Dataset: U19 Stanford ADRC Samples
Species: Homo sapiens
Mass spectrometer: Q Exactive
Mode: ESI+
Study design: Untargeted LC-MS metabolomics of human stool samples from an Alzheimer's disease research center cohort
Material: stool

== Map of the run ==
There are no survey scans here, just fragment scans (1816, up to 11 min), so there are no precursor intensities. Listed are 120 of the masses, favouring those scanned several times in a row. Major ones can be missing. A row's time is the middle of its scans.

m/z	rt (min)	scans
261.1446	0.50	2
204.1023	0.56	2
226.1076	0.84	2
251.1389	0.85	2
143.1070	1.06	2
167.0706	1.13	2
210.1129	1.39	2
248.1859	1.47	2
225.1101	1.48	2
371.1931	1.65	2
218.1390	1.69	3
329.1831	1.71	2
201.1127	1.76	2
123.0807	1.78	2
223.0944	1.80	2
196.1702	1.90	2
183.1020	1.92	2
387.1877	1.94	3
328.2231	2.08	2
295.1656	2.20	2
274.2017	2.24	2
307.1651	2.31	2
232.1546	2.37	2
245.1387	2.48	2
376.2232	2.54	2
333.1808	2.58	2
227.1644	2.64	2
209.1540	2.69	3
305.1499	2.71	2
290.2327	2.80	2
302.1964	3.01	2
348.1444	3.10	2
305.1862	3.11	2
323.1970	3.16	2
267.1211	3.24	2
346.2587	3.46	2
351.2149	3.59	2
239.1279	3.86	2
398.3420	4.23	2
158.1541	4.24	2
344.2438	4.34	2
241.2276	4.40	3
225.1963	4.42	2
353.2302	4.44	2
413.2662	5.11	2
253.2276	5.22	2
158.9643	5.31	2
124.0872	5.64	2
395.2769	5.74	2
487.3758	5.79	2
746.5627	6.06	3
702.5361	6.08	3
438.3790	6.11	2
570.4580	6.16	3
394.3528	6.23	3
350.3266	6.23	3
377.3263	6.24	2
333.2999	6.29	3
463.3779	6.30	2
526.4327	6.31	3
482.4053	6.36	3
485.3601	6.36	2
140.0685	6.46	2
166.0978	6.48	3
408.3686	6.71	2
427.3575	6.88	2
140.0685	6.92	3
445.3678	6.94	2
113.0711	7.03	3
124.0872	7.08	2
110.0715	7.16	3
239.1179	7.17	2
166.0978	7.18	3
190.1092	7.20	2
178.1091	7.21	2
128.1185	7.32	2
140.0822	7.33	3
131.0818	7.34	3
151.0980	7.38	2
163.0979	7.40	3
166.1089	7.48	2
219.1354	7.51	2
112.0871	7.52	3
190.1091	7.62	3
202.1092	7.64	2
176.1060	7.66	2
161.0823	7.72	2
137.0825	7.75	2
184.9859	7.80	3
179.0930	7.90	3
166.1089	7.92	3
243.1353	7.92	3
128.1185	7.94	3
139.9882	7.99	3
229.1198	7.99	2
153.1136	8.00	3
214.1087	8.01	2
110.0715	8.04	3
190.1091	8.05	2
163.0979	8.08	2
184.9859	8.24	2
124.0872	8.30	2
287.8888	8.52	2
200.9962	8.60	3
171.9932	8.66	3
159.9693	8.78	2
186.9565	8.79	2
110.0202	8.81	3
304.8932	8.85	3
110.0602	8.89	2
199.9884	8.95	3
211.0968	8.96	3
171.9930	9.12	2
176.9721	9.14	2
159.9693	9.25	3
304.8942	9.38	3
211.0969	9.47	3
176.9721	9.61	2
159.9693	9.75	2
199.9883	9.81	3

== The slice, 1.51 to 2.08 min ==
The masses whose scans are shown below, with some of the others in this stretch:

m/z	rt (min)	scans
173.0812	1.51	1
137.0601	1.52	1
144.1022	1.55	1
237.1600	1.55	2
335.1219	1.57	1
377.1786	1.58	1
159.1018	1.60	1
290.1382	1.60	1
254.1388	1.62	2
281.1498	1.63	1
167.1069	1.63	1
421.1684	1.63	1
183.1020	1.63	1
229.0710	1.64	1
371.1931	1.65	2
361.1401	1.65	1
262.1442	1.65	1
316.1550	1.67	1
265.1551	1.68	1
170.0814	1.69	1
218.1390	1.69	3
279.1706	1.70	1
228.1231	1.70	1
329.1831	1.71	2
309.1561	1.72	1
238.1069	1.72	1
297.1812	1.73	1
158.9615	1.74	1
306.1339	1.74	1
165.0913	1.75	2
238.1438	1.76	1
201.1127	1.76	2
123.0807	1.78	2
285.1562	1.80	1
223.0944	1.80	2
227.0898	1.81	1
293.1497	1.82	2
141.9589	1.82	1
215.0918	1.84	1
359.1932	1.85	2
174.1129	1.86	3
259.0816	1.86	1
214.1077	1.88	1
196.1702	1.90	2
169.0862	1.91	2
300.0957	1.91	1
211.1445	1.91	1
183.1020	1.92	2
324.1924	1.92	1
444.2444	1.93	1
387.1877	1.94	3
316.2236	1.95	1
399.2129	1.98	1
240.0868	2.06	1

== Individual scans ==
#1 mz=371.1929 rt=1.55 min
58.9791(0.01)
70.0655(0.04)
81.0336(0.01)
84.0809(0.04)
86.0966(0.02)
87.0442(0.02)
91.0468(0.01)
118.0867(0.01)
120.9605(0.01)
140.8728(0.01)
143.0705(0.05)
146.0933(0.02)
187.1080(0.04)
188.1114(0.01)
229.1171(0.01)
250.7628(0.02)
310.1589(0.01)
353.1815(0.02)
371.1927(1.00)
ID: Ion C16H27N4O6+, likely [M+H]+ of C16H26N4O6; structure open. This scan alone may not settle the call.
Peaks: m/z 70.0655 C4H8N+; m/z 81.0336 C5H5O+; m/z 84.0809 C5H10N+; m/z 86.0966 C5H12N+; m/z 87.0442 C4H7O2+; m/z 118.0867 C5H12NO2+; m/z 143.0705 C7H11O3+; m/z 146.0933 C5H12N3O2+; m/z 187.1080 C8H15N2O3+ (loss of C8H12N2O3); m/z 353.1815 C16H25N4O5+ (loss of H2O); m/z 371.1927 precursor

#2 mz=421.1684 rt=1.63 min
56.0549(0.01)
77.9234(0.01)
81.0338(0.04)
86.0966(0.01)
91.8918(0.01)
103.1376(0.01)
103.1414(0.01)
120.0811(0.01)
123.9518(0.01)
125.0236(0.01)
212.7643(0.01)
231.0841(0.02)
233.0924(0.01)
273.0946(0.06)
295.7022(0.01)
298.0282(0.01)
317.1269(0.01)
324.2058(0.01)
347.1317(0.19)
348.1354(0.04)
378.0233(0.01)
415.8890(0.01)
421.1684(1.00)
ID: Small ions: 120.0811 C8H10N+, 81.0338 C5H5O+. No confident formula. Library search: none.

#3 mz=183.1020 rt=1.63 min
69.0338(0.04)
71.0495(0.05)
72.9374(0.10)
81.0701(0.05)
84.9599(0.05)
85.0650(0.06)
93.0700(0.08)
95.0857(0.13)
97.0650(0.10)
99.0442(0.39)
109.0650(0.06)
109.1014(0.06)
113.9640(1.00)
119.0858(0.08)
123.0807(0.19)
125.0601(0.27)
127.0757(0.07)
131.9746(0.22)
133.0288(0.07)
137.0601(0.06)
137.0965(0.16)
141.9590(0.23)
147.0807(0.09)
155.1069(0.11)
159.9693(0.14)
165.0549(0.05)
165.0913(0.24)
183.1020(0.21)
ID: Ion C10H15O3+, likely [M+H]+ of C10H14O3; structure open.

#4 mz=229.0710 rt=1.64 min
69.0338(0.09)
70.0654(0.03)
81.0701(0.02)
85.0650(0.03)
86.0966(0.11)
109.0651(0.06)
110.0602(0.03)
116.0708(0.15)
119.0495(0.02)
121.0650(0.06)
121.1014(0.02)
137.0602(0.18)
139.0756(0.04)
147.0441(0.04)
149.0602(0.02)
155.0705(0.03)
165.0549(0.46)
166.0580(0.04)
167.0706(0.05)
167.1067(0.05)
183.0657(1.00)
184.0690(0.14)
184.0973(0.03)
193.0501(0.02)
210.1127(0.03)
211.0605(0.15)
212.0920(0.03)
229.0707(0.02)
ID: Best formula C10H12O6 as [M+H]+; not identified further.
Peaks: m/z 69.0338 C4H5O+ (loss of C6H8O5); m/z 109.0651 C7H9O+ (loss of C3H4O5); m/z 121.0650 C8H9O+ (loss of C2H4O5); m/z 137.0602 C8H9O2+ (loss of C2H4O4); m/z 165.0549 C9H9O3+ (loss of CH2O2 + H2O); m/z 167.0706 C9H11O3+ (loss of CH2O3); m/z 183.0657 C9H11O4+ (loss of CH2O2); m/z 211.0605 C10H11O5+ (loss of H2O); m/z 229.0707 precursor

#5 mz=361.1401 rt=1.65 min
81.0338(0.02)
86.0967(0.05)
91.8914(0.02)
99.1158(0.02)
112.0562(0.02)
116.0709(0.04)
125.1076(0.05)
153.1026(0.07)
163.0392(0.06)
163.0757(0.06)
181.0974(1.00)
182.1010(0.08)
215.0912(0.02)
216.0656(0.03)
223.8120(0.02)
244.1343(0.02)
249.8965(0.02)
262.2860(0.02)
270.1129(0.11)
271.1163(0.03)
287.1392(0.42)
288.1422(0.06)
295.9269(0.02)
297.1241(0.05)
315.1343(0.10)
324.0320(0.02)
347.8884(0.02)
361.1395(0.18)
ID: Ion C18H21N2O6+, likely [M+H]+ of C18H20N2O6; structure open.
Peaks: m/z 86.0967 C5H12N+; m/z 125.1076 C7H13N2+; m/z 153.1026 C8H13N2O+; m/z 163.0392 C9H7O3+ (loss of C9H14N2O3); m/z 163.0757 C10H11O2+ (loss of C8H10N2O4); m/z 181.0974 C9H13N2O2+ (loss of C9H8O4); m/z 270.1129 C16H16NO3+ (loss of C2H5NO3); m/z 287.1392 C16H19N2O3+ (loss of C2H2O3); m/z 297.1241 C17H17N2O3+ (loss of CH2O2 + H2O); m/z 315.1343 C17H19N2O4+ (loss of CH2O2); m/z 361.1395 precursor

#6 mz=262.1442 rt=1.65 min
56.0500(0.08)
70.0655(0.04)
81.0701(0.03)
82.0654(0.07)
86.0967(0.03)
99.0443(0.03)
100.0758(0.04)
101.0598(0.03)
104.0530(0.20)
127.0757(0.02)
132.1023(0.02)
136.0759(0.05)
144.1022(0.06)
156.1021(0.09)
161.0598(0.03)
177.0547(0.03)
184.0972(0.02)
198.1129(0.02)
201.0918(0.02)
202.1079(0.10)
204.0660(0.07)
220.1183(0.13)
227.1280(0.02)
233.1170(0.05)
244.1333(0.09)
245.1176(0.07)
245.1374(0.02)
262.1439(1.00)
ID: Ion C15H20NO3+, likely [M+H]+ of C15H19NO3; structure open.
Peaks: m/z 56.0500 C3H6N+; m/z 70.0655 C4H8N+ (loss of C11H12O3); m/z 81.0701 C6H9+ (loss of C9H11NO3); m/z 82.0654 C5H8N+ (loss of C10H12O3); m/z 86.0967 C5H12N+ (loss of C10H8O3); m/z 99.0443 C5H7O2+ (loss of C10H13NO); m/z 100.0758 C5H10NO+ (loss of C10H10O2); m/z 101.0598 C5H9O2+ (loss of C10H11NO); m/z 127.0757 C7H11O2+ (loss of C8H9NO); m/z 132.1023 C6H14NO2+ (loss of C9H6O); m/z 136.0759 C8H10NO+ (loss of C7H10O2); m/z 144.1022 C7H14NO2+ (loss of C8H6O); m/z 156.1021 C8H14NO2+ (loss of C7H6O); m/z 161.0598 C10H9O2+ (loss of C5H11NO); m/z 177.0547 C10H9O3+ (loss of C5H11N); m/z 184.0972 C9H14NO3+ (loss of C6H6); m/z 198.1129 C10H16NO3+ (loss of C5H4); m/z 201.0918 C13H13O2+ (loss of C2H7NO); m/z 204.0660 C11H10NO3+ (loss of C4H10); m/z 233.1170 C14H17O3+ (loss of CH3N); m/z 244.1333 C15H18NO2+ (loss of H2O); m/z 245.1176 C15H17O3+ (loss of NH3); m/z 262.1439 precursor

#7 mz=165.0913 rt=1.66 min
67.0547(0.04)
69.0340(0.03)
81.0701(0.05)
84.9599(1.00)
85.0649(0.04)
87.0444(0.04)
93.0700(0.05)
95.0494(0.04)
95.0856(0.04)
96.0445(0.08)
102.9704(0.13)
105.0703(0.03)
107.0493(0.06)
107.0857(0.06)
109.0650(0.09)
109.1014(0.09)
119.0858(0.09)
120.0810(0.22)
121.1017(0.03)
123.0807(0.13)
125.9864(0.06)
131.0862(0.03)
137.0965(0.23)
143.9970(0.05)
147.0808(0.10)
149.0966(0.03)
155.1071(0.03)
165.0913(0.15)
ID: Neutral losses: H2O to 147.0808, CO to 137.0965, C2H2O to 123.0807. Small ions: 137.0965 C9H13O+, 123.0807 C8H11O+, 120.0810 C8H10N+, 119.0858 C9H11+, 109.1014 C8H13+, 109.0650 C7H9O+, 107.0857 C8H11+, 107.0493 C7H7O+, 96.0445 C5H6NO+, 93.0700 C7H9+. Possible markers: 120.0810 (phenylalanine immonium). No confident formula. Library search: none.

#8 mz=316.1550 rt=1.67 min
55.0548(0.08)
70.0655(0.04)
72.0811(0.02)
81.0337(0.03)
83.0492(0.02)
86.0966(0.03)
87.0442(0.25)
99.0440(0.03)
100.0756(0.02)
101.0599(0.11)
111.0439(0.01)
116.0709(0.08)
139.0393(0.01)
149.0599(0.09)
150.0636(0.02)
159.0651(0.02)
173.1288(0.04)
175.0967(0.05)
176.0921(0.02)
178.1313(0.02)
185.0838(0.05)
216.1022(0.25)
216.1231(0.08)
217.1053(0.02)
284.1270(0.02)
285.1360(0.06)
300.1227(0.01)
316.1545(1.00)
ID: Composition C18H22NO4+; not identified further.
Peaks: m/z 55.0548 C4H7+; m/z 70.0655 C4H8N+; m/z 72.0811 C4H10N+; m/z 81.0337 C5H5O+; m/z 83.0492 C5H7O+; m/z 86.0966 C5H12N+; m/z 87.0442 C4H7O2+; m/z 99.0440 C5H7O2+; m/z 100.0756 C5H10NO+; m/z 101.0599 C5H9O2+; m/z 111.0439 C6H7O2+; m/z 116.0709 C5H10NO2+; m/z 139.0393 C7H7O3+ (loss of C11H15NO); m/z 149.0599 C9H9O2+ (loss of C9H13NO2); m/z 159.0651 C7H11O4+ (loss of C11H11N); m/z 175.0967 C8H15O4+ (loss of C10H7N); m/z 176.0921 C7H14NO4+ (loss of C11H8); m/z 185.0838 C12H11NO+•; m/z 216.1022 C13H14NO2+ (loss of C5H8O2); m/z 216.1231 C10H18NO4+ (loss of C8H4); m/z 285.1360 C17H19NO3+•; m/z 300.1227 C17H18NO4+ (loss of CH4); m/z 316.1545 precursor

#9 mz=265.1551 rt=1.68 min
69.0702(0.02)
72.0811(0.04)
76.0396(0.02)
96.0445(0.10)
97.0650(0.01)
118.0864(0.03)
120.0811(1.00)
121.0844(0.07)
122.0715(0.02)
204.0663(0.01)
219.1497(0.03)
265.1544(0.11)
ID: [M+H]+ of Phenylalanylvaline (C14H20N2O3); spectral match. CC(C)C(NC(=O)C(N)Cc1ccccc1)C(=O)O.
Peaks: m/z 72.0811 C4H10N+ valine immonium; m/z 118.0864 C5H12NO2+ from *NC(C(=O)O)C(C)C; m/z 120.0811 C8H10N+ phenylalanine immonium; m/z 219.1497 C13H19N2O+ (loss of CH2O2); m/z 265.1544 precursor

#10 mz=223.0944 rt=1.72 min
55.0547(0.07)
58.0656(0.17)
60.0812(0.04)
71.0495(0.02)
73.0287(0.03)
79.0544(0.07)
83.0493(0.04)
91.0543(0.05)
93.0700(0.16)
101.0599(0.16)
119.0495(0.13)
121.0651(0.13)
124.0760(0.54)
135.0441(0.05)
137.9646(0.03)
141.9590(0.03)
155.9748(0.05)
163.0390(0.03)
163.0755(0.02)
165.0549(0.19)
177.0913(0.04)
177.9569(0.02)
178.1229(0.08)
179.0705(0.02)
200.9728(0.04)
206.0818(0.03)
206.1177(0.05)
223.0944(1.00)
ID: Ion C10H16NaO4+, likely [M+Na]+ of C10H16O4; structure open.

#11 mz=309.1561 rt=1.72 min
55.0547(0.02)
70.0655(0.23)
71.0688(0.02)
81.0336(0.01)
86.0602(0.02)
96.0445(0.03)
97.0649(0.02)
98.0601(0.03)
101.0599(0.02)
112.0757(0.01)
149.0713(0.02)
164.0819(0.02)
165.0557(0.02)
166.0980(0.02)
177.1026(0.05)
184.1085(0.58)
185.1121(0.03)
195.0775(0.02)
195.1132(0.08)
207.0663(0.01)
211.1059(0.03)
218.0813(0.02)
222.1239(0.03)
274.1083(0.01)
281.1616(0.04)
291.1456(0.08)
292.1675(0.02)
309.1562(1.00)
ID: Ion formula probably C14H21N4O4+.
Chance of each structure for C14H20N4O4 [M+H]+: 0.34 O=C1NCC(=O)N2CCCC2C(=O)NCC(=O)N2CCCC12; 0.06 O=C1CNC(=O)C2CCCN2C(=O)C2CCCN2C(=O)CN1 (in silico); 0.60 something else
Peaks: m/z 70.0655 C4H8N+; m/z 86.0602 C4H8NO+; m/z 96.0445 C5H6NO+; m/z 98.0601 C5H8NO+; m/z 177.1026 C10H13N2O+ (loss of C4H8N2O3); m/z 184.1085 C8H14N3O2+ (loss of C6H7NO2); m/z 195.1132 C10H15N2O2+ (loss of C4H6N2O2); m/z 222.1239 C11H16N3O2+ (loss of C3H5NO2); m/z 281.1616 C13H21N4O3+ (loss of CO); m/z 291.1456 C14H19N4O3+ (loss of H2O); m/z 309.1562 precursor

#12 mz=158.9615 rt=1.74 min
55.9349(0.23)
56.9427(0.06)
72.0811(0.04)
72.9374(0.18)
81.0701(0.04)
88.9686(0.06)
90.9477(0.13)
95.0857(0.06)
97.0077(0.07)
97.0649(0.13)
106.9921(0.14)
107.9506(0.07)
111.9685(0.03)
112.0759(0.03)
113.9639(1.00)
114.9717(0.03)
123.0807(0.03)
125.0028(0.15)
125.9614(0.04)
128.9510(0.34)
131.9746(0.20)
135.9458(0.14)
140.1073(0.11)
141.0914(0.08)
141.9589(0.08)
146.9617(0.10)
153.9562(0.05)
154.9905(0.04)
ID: Reads as salt cluster ion.

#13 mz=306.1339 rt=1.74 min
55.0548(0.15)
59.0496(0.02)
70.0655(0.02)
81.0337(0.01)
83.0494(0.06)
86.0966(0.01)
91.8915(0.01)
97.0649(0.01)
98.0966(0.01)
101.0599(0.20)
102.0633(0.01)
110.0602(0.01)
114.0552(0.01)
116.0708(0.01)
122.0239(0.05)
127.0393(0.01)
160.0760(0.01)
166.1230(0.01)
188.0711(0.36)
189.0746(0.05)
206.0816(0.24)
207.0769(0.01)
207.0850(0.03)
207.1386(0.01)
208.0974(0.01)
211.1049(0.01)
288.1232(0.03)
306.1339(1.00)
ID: Ion formula probably C16H20NO5+.
Peaks: m/z 55.0548 C4H7+; m/z 59.0496 C3H7O+; m/z 70.0655 C4H8N+; m/z 83.0494 C5H7O+; m/z 101.0599 C5H9O2+; m/z 122.0239 C6H4NO2+ (loss of C10H16O3); m/z 188.0711 C11H10NO2+ (loss of C5H10O3); m/z 206.0816 C11H12NO3+ (loss of C5H8O2); m/z 288.1232 C16H18NO4+ (loss of H2O); m/z 306.1339 precursor

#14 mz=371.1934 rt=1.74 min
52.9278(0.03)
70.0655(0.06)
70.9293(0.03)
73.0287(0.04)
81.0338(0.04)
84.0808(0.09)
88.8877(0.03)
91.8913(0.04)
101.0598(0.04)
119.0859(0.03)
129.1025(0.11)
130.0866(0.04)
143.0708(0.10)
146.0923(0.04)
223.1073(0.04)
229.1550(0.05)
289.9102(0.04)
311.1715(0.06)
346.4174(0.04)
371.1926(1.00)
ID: Ion C16H27N4O6+, likely [M+H]+ of C16H26N4O6; structure open. This scan alone may not settle the call.
Peaks: m/z 70.0655 C4H8N+; m/z 73.0287 C3H5O2+; m/z 81.0338 C5H5O+; m/z 84.0808 C5H10N+; m/z 101.0598 C5H9O2+; m/z 119.0859 C9H11+; m/z 129.1025 C6H13N2O+; m/z 130.0866 C6H12NO2+; m/z 143.0708 C7H11O3+; m/z 146.0923 C5H12N3O2+; m/z 223.1073 C11H15N2O3+ (loss of C5H12N2O3); m/z 229.1550 C11H21N2O3+ (loss of C5H6N2O3); m/z 311.1715 C14H23N4O4+ (loss of C2H4O2); m/z 371.1926 precursor

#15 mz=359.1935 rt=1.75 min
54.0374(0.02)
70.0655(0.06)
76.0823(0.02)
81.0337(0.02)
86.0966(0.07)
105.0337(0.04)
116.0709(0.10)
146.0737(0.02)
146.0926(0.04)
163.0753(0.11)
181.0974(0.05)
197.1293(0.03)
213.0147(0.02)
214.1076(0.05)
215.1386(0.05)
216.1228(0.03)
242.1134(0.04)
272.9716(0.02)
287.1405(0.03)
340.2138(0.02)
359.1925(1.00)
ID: Small ions: 146.0926 C5H12N3O2+, 116.0709 C5H10NO2+, 86.0966 C5H12N+, 81.0337 C5H5O+, 70.0655 C4H8N+. Possible markers: 86.0966 (leucine or isoleucine immonium), 70.0655 (proline immonium). Formula candidates: C15H27N4O6+ 0.15. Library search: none.

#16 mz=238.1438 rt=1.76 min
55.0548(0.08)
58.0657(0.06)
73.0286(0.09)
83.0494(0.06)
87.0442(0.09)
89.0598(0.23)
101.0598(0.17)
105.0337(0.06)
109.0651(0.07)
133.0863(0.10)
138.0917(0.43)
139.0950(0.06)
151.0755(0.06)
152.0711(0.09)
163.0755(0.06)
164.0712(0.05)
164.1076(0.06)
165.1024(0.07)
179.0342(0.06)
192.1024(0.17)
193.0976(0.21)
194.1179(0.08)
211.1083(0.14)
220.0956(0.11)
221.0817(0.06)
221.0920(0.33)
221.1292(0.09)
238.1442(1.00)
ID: Composition C13H20NO3+; not identified further.
Peaks: m/z 55.0548 C4H7+ (loss of C9H13NO3); m/z 58.0657 C3H8N+ (loss of C10H12O3); m/z 73.0286 C3H5O2+ (loss of C10H15NO); m/z 83.0494 C5H7O+ (loss of C8H13NO2); m/z 87.0442 C4H7O2+ (loss of C9H13NO); m/z 101.0598 C5H9O2+ (loss of C8H11NO); m/z 105.0337 C7H5O+ (loss of C6H15NO2); m/z 109.0651 C7H9O+ (loss of C6H11NO2); m/z 138.0917 C8H12NO+ (loss of C5H8O2); m/z 151.0755 C9H11O2+ (loss of C4H9NO); m/z 152.0711 C8H10NO2+ (loss of C5H10O); m/z 163.0755 C10H11O2+ (loss of C3H9NO); m/z 164.0712 C9H10NO2+ (loss of C4H10O); m/z 164.1076 C10H14NO+ (loss of C3H6O2); m/z 192.1024 C11H14NO2+ (loss of C2H6O); m/z 194.1179 C11H16NO2+ (loss of C2H4O); m/z 238.1442 precursor

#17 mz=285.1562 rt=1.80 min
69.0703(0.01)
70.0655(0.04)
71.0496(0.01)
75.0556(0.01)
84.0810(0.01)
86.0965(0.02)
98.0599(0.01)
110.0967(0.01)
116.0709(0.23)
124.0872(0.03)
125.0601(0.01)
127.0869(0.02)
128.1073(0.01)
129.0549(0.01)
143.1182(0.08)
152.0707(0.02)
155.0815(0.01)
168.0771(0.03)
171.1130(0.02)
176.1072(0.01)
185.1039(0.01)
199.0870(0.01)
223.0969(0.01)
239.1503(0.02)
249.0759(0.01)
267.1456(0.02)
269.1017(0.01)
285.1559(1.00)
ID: Ion formula probably C12H21N4O4+.
Peaks: m/z 69.0703 C5H9+; m/z 70.0655 C4H8N+; m/z 75.0556 C2H7N2O+; m/z 84.0810 C5H10N+; m/z 86.0965 C5H12N+ (loss of C7H9N3O4); m/z 98.0599 C5H8NO+ (loss of C7H13N3O3); m/z 110.0967 C7H12N+ (loss of C5H9N3O4); m/z 116.0709 C5H10NO2+ (loss of C7H11N3O2); m/z 124.0872 C6H10N3+ (loss of C6H11NO4); m/z 125.0601 C7H9O2+ (loss of C5H12N4O2); m/z 127.0869 C6H11N2O+ (loss of C6H10N2O3); m/z 128.1073 C7H14NO+ (loss of C5H7N3O3); m/z 129.0549 C6H9O3+ (loss of C6H12N4O); m/z 143.1182 C7H15N2O+ (loss of C5H6N2O3); m/z 152.0707 C8H10NO2+ (loss of C4H11N3O2); m/z 155.0815 C7H11N2O2+ (loss of C5H10N2O2); m/z 168.0771 C7H10N3O2+ (loss of C5H11NO2); m/z 171.1130 C8H15N2O2+ (loss of C4H6N2O2); m/z 176.1072 C11H14NO+ (loss of CH7N3O3); m/z 185.1039 C7H13N4O2+ (loss of C5H8O2); m/z 239.1503 C11H19N4O2+ (loss of CH2O2); m/z 267.1456 C12H19N4O3+ (loss of H2O); m/z 285.1559 precursor

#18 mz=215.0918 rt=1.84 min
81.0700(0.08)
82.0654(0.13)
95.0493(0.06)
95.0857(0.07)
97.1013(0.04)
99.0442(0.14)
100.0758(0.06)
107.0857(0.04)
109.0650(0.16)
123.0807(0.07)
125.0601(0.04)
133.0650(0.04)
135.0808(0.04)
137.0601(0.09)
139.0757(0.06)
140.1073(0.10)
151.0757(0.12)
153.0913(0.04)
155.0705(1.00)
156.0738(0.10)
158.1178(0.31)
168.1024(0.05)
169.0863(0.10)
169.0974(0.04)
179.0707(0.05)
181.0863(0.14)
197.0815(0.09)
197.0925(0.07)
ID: Ion C10H15O5+, likely [M+H]+ of C10H14O5; structure open.
Peaks: m/z 81.0700 C6H9+ (loss of C4H6O5); m/z 95.0493 C6H7O+ (loss of C4H8O4); m/z 95.0857 C7H11+ (loss of C3H4O5); m/z 99.0442 C5H7O2+ (loss of C5H8O3); m/z 109.0650 C7H9O+ (loss of C3H6O4); m/z 123.0807 C8H11O+ (loss of C2H4O4); m/z 137.0601 C8H9O2+ (loss of C2H6O3); m/z 139.0757 C8H11O2+ (loss of C2H4O3); m/z 151.0757 C9H11O2+ (loss of CH2O2 + H2O); m/z 153.0913 C9H13O2+ (loss of CH2O3); m/z 155.0705 C8H11O3+ (loss of C2H4O2); m/z 169.0863 C9H13O3+ (loss of CH2O2); m/z 179.0707 C10H11O3+ (loss of 2 H2O); m/z 197.0815 C10H13O4+ (loss of H2O)

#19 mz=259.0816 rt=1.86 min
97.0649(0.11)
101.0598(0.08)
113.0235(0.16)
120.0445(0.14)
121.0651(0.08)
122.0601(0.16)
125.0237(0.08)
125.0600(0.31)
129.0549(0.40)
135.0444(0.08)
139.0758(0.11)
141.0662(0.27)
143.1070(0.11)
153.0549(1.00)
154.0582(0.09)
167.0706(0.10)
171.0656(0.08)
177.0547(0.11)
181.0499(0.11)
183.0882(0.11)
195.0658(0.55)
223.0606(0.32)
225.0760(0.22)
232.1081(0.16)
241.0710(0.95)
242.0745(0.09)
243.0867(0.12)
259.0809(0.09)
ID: Ion C11H15O7+, likely [M+H]+ of C11H14O7; structure open.
Peaks: m/z 97.0649 C6H9O+ (loss of C5H6O6); m/z 101.0598 C5H9O2+ (loss of C6H6O5); m/z 113.0235 C5H5O3+ (loss of C6H10O4); m/z 121.0651 C8H9O+ (loss of C3H6O6); m/z 125.0237 C6H5O3+ (loss of C5H10O4); m/z 125.0600 C7H9O2+ (loss of C4H6O5); m/z 129.0549 C6H9O3+ (loss of C5H6O4); m/z 135.0444 C8H7O2+ (loss of C3H8O5); m/z 139.0758 C8H11O2+ (loss of C3H4O5); m/z 143.1070 C8H15O2+ (loss of C3O5); m/z 153.0549 C8H9O3+ (loss of C3H6O4); m/z 167.0706 C9H11O3+ (loss of C2H4O4); m/z 171.0656 C8H11O4+ (loss of C3H4O3); m/z 177.0547 C10H9O3+; m/z 181.0499 C9H9O4+ (loss of C2H6O3); m/z 195.0658 C10H11O4+ (loss of CH2O2 + H2O); m/z 223.0606 C11H11O5+ (loss of 2 H2O); m/z 241.0710 C11H13O6+ (loss of H2O); m/z 259.0809 precursor

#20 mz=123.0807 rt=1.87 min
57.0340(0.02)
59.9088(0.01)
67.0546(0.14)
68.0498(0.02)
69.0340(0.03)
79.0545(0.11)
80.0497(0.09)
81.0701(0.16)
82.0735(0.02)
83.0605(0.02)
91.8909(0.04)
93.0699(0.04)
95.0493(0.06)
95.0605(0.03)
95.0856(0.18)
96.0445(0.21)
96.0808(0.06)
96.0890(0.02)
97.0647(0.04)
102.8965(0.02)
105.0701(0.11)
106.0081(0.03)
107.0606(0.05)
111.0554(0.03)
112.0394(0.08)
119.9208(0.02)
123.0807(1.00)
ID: Composition C8H11O+; not identified further.
Peaks: m/z 57.0340 C3H5O+ (loss of C5H6); m/z 67.0546 C5H7+ (loss of C3H4O); m/z 69.0340 C4H5O+ (loss of C4H6); m/z 79.0545 C6H7+ (loss of C2H4O); m/z 81.0701 C6H9+ (loss of C2H2O); m/z 93.0699 C7H9+ (loss of CH2O); m/z 95.0493 C6H7O+ (loss of C2H4); m/z 95.0856 C7H11+ (loss of CO); m/z 97.0647 C6H9O+ (loss of C2H2); m/z 105.0701 C8H9+ (loss of H2O); m/z 123.0807 precursor

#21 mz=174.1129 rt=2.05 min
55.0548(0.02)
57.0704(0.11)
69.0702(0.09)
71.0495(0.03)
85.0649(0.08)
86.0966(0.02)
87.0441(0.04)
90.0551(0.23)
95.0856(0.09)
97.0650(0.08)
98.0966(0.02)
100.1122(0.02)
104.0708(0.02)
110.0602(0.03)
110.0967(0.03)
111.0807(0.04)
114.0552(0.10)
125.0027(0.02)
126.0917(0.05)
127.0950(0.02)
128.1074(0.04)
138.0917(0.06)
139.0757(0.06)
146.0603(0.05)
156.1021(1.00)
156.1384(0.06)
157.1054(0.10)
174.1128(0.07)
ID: Ion C8H16NO3+, likely [M+H]+ of C8H15NO3; structure open.
Peaks: m/z 57.0704 C4H9+ (loss of C4H7NO3); m/z 69.0702 C5H9+ (loss of C3H7NO3); m/z 85.0649 C5H9O+ (loss of C3H7NO2); m/z 90.0551 C3H8NO2+ (loss of C5H8O); m/z 95.0856 C7H11+ (loss of CH5NO3); m/z 97.0650 C6H9O+ (loss of C2H7NO2); m/z 114.0552 C5H8NO2+ (loss of C3H8O); m/z 126.0917 C7H12NO+ (loss of CH4O2); m/z 138.0917 C8H12NO+ (loss of 2 H2O); m/z 139.0757 C8H11O2+ (loss of H2O + NH3); m/z 156.1021 C8H14NO2+ (loss of H2O); m/z 174.1128 precursor

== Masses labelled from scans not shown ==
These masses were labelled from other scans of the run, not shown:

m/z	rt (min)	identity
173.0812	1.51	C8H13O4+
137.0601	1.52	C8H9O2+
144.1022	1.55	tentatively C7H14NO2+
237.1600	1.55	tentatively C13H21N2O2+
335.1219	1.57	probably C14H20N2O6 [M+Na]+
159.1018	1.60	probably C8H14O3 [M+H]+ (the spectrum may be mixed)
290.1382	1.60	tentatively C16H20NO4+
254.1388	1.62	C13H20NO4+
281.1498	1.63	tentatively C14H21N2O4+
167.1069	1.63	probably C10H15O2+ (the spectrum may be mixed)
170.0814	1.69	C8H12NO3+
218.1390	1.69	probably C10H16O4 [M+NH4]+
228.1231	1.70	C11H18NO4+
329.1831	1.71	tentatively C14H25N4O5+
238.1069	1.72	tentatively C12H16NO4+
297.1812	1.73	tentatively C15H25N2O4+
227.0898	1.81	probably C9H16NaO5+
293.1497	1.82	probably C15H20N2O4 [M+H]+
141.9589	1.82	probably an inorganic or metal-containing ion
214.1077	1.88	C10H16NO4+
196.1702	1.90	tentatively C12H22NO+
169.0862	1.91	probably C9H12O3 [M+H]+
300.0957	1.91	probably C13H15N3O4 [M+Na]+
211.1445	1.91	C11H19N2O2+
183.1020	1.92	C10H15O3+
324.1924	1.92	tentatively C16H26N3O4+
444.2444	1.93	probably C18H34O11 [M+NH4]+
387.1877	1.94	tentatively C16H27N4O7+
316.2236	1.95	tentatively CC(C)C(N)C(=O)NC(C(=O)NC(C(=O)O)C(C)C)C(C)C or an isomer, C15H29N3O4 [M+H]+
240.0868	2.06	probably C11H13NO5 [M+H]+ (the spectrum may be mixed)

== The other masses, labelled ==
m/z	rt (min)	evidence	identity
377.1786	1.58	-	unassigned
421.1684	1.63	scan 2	unassigned
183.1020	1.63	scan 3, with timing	probably [M+H-H2O]+ of the molecule that gives 218.1390 (C10H16O4)
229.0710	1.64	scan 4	probably C10H12O6 [M+H]+
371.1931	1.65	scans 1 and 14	probably C16H26N4O6 [M+H]+
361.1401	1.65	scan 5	probably C18H20N2O6 [M+H]+
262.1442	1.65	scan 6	probably C15H19NO3 [M+H]+
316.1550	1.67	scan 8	C18H22NO4+
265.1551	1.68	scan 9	putatively Phenylalanylvaline, C14H20N2O3 [M+H]+
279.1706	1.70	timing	probably [M+NH4]+ of the molecule that gives 262.1442 (C15H19NO3)
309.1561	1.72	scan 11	tentatively C14H21N4O4+
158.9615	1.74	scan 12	probably a salt cluster ion
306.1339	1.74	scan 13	tentatively C16H20NO5+
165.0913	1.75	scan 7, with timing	probably [M+H-2H2O]+ of the molecule that gives 218.1390 (C10H16O4)
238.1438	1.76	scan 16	C13H20NO3+
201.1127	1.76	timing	probably [M+H]+ of the molecule that gives 223.0944 (C10H16O4)
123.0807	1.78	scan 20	C8H11O+
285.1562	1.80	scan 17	tentatively C12H21N4O4+
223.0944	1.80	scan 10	probably C10H16O4 [M+Na]+
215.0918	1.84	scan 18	probably C10H14O5 [M+H]+
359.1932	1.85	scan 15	unassigned
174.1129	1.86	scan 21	probably C8H15NO3 [M+H]+
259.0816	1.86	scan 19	probably C11H14O7 [M+H]+
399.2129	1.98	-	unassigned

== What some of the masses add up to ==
- At 1.65 min, 2 masses probably come from one molecule, C15H19NO3: 262.1442 [M+H]+ and 279.1706 [M+NH4]+.
- At 1.69 min, 3 masses probably come from one molecule, C10H16O4: 218.1390 [M+NH4]+, 183.1020 [M+H-H2O]+ and 165.0913 [M+H-2H2O]+.
- At 1.80 min, 2 masses probably come from one molecule, C10H16O4: 223.0944 [M+Na]+ and 201.1127 [M+H]+.